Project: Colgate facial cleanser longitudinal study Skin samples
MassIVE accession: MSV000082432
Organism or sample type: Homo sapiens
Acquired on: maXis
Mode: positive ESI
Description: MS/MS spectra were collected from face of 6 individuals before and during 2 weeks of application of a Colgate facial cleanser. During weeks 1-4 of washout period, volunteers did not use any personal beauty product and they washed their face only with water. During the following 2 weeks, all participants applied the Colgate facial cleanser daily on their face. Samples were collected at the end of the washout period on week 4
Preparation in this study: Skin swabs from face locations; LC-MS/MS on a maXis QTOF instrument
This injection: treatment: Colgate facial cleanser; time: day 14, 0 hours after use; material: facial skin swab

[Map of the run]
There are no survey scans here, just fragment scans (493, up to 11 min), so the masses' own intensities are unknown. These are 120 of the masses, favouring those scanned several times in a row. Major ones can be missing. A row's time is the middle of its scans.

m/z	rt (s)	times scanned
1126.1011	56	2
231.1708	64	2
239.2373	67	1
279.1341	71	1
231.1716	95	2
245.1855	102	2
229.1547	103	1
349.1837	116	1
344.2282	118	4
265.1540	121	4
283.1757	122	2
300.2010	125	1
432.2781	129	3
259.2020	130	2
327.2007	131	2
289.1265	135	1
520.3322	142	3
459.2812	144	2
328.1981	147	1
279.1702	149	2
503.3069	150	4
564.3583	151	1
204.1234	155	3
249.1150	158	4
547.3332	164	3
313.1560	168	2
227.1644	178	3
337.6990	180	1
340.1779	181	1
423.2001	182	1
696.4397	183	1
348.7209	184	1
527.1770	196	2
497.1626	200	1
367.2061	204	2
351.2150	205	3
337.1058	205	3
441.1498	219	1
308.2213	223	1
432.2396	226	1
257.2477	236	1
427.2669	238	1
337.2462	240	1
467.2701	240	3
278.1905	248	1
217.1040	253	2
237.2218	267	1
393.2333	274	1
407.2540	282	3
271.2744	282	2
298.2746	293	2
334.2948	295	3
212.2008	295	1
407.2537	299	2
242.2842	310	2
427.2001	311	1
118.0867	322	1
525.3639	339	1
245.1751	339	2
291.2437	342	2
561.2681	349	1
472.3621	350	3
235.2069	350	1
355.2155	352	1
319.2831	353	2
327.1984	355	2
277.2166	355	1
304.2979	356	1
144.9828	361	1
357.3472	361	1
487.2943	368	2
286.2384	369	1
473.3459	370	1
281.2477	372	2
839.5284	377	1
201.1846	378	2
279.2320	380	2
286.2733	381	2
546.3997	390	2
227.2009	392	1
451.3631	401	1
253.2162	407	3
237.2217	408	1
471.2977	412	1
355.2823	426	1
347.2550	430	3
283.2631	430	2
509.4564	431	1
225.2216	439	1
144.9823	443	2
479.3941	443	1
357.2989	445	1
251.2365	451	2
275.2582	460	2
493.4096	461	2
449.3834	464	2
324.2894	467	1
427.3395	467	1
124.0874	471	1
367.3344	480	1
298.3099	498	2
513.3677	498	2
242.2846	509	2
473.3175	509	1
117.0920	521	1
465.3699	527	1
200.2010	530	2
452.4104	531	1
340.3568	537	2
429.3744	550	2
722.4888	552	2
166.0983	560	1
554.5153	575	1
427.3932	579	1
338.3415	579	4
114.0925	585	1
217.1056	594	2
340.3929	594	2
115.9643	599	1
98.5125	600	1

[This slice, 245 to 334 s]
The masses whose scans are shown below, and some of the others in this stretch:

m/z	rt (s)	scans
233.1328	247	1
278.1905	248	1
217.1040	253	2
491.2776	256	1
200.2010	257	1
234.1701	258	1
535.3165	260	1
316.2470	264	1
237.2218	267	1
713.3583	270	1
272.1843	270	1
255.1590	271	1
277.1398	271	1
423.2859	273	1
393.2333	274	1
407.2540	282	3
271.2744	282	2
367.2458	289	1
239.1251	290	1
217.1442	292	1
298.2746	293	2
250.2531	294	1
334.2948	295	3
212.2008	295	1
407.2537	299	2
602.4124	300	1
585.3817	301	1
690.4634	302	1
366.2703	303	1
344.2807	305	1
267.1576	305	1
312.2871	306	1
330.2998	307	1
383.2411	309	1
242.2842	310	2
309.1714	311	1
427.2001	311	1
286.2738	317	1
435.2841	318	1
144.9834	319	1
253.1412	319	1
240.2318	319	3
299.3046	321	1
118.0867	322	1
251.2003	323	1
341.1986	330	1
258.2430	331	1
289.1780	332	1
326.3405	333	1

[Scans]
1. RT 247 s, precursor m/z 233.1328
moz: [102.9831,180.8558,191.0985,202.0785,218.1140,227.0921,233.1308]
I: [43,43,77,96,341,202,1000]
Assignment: Best ion formula, uncertain: C18H17+. A better scan would help confirm this.

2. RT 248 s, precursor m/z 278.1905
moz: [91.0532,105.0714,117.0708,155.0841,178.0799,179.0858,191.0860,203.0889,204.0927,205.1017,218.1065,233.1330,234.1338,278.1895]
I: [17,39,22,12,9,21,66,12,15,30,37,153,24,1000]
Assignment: Best ion formula, uncertain: C20H24N+. A better scan would help confirm this.
Peaks: 91.0532: C7H7+; 117.0708: C9H9+; 155.0841: C12H11+; 179.0858: C14H11+; 191.0860: C15H11+; 205.1017: C16H13+; 233.1330: C18H17+; 278.1895: C20H24N+ (precursor)

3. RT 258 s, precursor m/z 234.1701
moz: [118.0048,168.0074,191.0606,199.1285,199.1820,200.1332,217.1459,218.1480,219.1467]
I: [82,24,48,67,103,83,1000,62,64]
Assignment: Ion formula C11H24NO4+; adduct and structure open. A better scan would help confirm this.

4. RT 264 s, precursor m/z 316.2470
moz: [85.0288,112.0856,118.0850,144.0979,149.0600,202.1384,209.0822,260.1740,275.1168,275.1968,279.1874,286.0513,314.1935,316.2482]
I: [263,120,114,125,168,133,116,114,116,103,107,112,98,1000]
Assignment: Ion formula C17H34NO4+; adduct and structure open.

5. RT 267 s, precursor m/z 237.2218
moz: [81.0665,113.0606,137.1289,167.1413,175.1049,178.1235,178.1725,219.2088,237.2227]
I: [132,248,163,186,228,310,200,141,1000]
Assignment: Best ion formula, uncertain: C16H29O+.

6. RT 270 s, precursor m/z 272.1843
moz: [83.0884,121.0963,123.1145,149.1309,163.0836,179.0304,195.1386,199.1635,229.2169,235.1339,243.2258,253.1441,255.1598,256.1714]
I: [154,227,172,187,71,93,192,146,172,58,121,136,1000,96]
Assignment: Best ion formula, uncertain: C14H26NO4+.

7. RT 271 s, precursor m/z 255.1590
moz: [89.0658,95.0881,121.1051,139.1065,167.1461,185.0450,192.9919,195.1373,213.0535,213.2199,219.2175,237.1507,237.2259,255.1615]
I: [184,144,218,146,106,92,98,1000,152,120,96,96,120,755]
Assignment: Tentative formulas, best first: C14H23O4+ 0.13. Losses from the precursor: C2H4O2 to 195.1373.

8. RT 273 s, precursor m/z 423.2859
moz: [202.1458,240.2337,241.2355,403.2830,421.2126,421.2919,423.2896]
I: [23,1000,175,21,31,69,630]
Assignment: [M+H]+ of C20H42N2O5S; probably CCCCCCCCCCCC(=O)NCCC[N+](C)(C)CC(O)CS(=O)(=O)[O-] or a near isomer. Likely class: Fatty Acyls.
Peaks: 240.2337: C15H30NO+; 423.2896: C20H43N2O5S+ (precursor)

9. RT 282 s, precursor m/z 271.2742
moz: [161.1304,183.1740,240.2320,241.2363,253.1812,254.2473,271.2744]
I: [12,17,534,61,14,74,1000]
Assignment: Likely formula C16H34N2O ([M+H]+, ion C16H35N2O+). A better scan would help confirm this.
Possible structures for C16H34N2O [M+H]+ (probability): N-[3-(methylamino)propyl]dodecanamide, CCCCCCCCCCCC(=O)NCCCNC 0.10; none of these 0.90
Peaks: 240.2320: C15H30NO+; 254.2473: C16H32NO+; 271.2744: C16H35N2O+ (precursor)

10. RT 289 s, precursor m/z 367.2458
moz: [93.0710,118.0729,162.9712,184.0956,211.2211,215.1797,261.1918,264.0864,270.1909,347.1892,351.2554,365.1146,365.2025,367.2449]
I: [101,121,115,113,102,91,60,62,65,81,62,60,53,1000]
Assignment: Best ion formula, uncertain: C21H35O5+. A better scan would help confirm this.

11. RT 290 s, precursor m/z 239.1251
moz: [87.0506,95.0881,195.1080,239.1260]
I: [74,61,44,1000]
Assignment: Best ion formula, uncertain: C11H20NaO4+. A better scan would help confirm this.

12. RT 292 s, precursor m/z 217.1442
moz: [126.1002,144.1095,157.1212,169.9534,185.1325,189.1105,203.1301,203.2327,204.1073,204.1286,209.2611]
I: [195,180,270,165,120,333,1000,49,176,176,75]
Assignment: Ion formula C11H21O4+; adduct and structure open. A better scan would help confirm this.

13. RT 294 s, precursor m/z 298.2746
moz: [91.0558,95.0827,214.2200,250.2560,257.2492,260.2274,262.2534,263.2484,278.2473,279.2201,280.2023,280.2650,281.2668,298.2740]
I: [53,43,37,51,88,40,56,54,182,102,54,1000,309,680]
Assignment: Likely formula C18H35NO2 ([M+H]+, ion C18H36NO2+). A better scan would help confirm this.
Peaks: 257.2492: C16H33O2+; 262.2534: C18H32N+; 280.2650: C18H34NO+; 298.2740: C18H36NO2+ (precursor)

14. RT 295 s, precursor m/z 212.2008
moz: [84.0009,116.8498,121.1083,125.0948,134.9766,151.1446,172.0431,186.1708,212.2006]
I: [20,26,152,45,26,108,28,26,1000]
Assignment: Best ion formula, uncertain: C13H26NO+. A better scan would help confirm this.

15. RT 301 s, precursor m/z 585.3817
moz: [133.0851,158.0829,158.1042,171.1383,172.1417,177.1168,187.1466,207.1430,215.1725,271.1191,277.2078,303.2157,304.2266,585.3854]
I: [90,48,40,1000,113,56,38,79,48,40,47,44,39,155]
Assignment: Best ion formula, uncertain: C28H57O12+.
Peaks: 133.0851: C6H13O3+; 171.1383: C10H19O2+; 303.2157: C16H31O5+; 585.3854: C28H57O12+ (precursor)

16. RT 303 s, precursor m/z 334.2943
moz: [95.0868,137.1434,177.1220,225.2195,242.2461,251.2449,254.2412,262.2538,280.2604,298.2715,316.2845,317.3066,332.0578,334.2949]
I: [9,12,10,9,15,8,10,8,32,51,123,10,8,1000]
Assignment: Best ion formula, uncertain: C18H40NO4+.
Peaks: 225.2195: C15H29O+; 242.2461: C15H32NO+; 262.2538: C18H32N+; 298.2715: C18H36NO2+; 316.2845: C18H38NO3+; 334.2949: C18H40NO4+ (precursor)

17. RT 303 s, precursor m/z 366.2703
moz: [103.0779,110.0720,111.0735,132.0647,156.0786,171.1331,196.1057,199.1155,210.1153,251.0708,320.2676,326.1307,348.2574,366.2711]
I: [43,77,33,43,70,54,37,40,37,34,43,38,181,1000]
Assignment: Small ions: 132.0647 C5H10NO3+.

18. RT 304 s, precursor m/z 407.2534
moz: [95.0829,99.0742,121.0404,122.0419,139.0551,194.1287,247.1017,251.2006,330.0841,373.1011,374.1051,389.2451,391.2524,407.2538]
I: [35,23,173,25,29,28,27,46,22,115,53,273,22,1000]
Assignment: Losses from the precursor: H2O to 389.2451.

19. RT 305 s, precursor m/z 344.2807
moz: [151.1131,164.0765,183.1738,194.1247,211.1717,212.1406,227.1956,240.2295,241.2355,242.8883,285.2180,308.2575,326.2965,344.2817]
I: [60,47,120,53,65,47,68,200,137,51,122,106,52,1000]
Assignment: Best ion formula, uncertain: C19H38NO4+. A better scan would help confirm this.

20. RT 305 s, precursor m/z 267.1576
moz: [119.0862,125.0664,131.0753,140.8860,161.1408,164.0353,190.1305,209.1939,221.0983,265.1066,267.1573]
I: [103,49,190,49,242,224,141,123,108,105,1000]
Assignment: Best ion formula, uncertain: C15H23O4+. A better scan would help confirm this.

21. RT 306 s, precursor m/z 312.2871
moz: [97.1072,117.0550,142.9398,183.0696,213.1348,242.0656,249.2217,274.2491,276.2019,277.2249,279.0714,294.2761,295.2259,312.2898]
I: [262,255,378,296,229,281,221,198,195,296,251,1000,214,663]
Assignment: Best ion formula, uncertain: C19H38NO2+. A better scan would help confirm this. Some main peaks are unassigned, so the spectrum may be mixed.

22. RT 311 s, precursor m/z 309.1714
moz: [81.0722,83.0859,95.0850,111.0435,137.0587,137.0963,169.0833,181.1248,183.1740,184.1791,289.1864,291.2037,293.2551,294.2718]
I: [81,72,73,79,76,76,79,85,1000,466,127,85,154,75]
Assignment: Best ion formula, uncertain: C14H29O5S+.
Possible structures for C14H28O5S [M+H]+ (probability): 2-dodecanoyloxyethanesulfonic acid, CCCCCCCCCCCC(=O)OCCS(=O)(=O)O 0.46; none of these 0.54
Peaks: 83.0859: C6H11+; 95.0850: C7H11+; 111.0435: C6H7O2+; 137.0587: C8H9O2+; 137.0963: C9H13O+; 183.1740: C12H23O+

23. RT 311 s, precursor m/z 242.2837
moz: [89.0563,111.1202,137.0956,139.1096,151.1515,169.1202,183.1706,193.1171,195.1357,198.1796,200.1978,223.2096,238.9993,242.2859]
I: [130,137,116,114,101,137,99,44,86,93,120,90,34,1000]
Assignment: Best ion formula, uncertain: C16H36N+.

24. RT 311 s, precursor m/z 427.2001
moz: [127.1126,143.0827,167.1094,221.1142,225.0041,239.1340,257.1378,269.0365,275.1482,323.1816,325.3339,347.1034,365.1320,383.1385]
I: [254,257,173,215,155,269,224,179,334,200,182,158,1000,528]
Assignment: Ion formula C18H35O9S+; adduct and structure open. A better scan would help confirm this. Some main peaks are unassigned, so the spectrum may be mixed.

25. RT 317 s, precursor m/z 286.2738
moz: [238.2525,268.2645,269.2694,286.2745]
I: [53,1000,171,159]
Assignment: Tentatively 1-aminoheptadec-3-ene-1,2-diol, CCCCCCCCCCCCCC=CC(O)C(N)O or a related isomer (C17H35NO2, [M+H]+).
Peaks: 238.2525: C16H32N+; 268.2645: C17H34NO+; 286.2745: C17H36NO2+ (precursor)

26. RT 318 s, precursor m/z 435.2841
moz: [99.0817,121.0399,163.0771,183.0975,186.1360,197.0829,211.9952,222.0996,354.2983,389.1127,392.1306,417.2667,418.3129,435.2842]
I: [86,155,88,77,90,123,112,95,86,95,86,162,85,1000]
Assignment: Best ion formula, uncertain: C24H39N2O5+. A better scan would help confirm this.

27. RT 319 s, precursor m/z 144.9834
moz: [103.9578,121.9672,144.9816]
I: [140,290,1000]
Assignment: Best ion formula, uncertain: C5H2N2NaS+. A better scan would help confirm this.

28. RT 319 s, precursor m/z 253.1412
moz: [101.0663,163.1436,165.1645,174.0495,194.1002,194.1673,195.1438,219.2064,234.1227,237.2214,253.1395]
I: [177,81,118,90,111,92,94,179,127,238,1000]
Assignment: Best ion formula, uncertain: C12H22NaO4+. A better scan would help confirm this.

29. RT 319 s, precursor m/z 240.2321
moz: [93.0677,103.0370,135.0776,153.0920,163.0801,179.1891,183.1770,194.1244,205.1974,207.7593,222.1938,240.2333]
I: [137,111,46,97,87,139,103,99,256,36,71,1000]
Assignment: Best ion formula, uncertain: C15H30NO+. A better scan would help confirm this.

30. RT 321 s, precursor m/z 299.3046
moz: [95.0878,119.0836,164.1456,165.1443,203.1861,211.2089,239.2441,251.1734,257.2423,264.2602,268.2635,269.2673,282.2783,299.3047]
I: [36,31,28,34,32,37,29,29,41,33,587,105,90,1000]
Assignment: Tentatively N-[3-(methylamino)propyl]tetradecanamide, CCCCCCCCCCCCCC(=O)NCCCNC or a related isomer (C18H38N2O, [M+H]+). A better scan would help confirm this.
Peaks: 268.2635: C17H34NO+; 282.2783: C18H36NO+; 299.3047: C18H39N2O+ (precursor)

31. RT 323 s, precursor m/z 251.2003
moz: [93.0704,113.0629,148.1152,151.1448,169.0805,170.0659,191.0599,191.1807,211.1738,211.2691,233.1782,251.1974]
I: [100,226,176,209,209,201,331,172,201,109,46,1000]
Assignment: Losses from the precursor: C2H4O2 to 191.1807. Small ions: 93.0704 C7H9+.

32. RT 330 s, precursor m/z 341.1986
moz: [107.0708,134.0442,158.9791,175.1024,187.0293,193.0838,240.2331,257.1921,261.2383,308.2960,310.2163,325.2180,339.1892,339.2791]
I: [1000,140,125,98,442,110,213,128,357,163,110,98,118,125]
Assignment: Ion formula C15H33O6S+; adduct and structure open. A better scan would help confirm this. Some main peaks are unassigned, so the spectrum may be mixed.

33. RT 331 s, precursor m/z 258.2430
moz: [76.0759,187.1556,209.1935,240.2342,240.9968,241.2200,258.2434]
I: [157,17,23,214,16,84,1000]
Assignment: Ion formula C15H32NO2+; adduct and structure open. A better scan would help confirm this.

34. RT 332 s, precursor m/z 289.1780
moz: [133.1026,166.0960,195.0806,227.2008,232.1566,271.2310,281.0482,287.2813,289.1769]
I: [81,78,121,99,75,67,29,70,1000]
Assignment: Ion formula C16H26NaO3+; adduct and structure open. Another ion of the same compound would help confirm this.

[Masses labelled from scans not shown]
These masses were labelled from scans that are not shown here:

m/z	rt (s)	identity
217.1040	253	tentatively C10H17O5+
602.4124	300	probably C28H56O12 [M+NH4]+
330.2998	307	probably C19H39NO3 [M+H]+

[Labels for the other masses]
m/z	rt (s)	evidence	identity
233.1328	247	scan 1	tentatively C18H17+
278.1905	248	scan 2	tentatively C20H24N+
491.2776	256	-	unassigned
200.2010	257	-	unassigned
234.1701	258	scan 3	probably C11H24NO4+
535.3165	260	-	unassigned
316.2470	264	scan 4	probably C17H34NO4+
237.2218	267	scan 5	tentatively C16H29O+
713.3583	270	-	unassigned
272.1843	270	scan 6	tentatively C14H26NO4+
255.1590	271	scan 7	unassigned
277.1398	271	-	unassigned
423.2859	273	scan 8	likely CCCCCCCCCCCC(=O)NCCC[N+](C)(C)CC(O)CS(=O)(=O)[O-] or an isomer, C20H42N2O5S [M+H]+, usually a lab contaminant
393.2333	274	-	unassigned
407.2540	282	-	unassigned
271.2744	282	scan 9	probably C16H34N2O [M+H]+
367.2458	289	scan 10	tentatively C21H35O5+
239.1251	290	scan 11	tentatively C11H20NaO4+
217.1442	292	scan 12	probably C11H21O4+
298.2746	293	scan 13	probably C18H35NO2 [M+H]+
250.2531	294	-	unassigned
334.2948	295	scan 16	tentatively C18H40NO4+
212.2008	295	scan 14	tentatively C13H26NO+
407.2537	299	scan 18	unassigned
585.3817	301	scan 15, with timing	probably [M+H]+ of the molecule that gives 602.4124 (C28H56O12)
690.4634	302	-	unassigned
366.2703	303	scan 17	unassigned
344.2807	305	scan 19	tentatively C19H38NO4+
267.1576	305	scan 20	tentatively C15H23O4+
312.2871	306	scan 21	tentatively C19H38NO2+ (the spectrum may be mixed)
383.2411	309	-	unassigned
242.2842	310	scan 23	tentatively C16H36N+
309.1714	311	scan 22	tentatively C14H29O5S+
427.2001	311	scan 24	probably C18H35O9S+ (the spectrum may be mixed)
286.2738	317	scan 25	tentatively 1-aminoheptadec-3-ene-1,2-diol or an isomer, C17H35NO2 [M+H]+
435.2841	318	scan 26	tentatively C24H39N2O5+
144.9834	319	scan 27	tentatively C5H2N2NaS+
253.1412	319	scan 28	tentatively C12H22NaO4+
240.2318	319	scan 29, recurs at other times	tentatively C15H30NO+ (perhaps background, or a peak's tail)
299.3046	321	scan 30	tentatively N-[3-(methylamino)propyl]tetradecanamide or an isomer, C18H38N2O [M+H]+, usually a lab contaminant
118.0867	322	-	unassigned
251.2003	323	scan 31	unassigned
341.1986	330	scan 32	probably C15H33O6S+ (the spectrum may be mixed)
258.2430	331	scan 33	probably C15H32NO2+
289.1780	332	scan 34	probably C16H26NaO3+
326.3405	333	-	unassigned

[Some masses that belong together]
- At 300 s, 2 masses probably come from one molecule, C28H56O12: 602.4124 [M+NH4]+ and 585.3817 [M+H]+.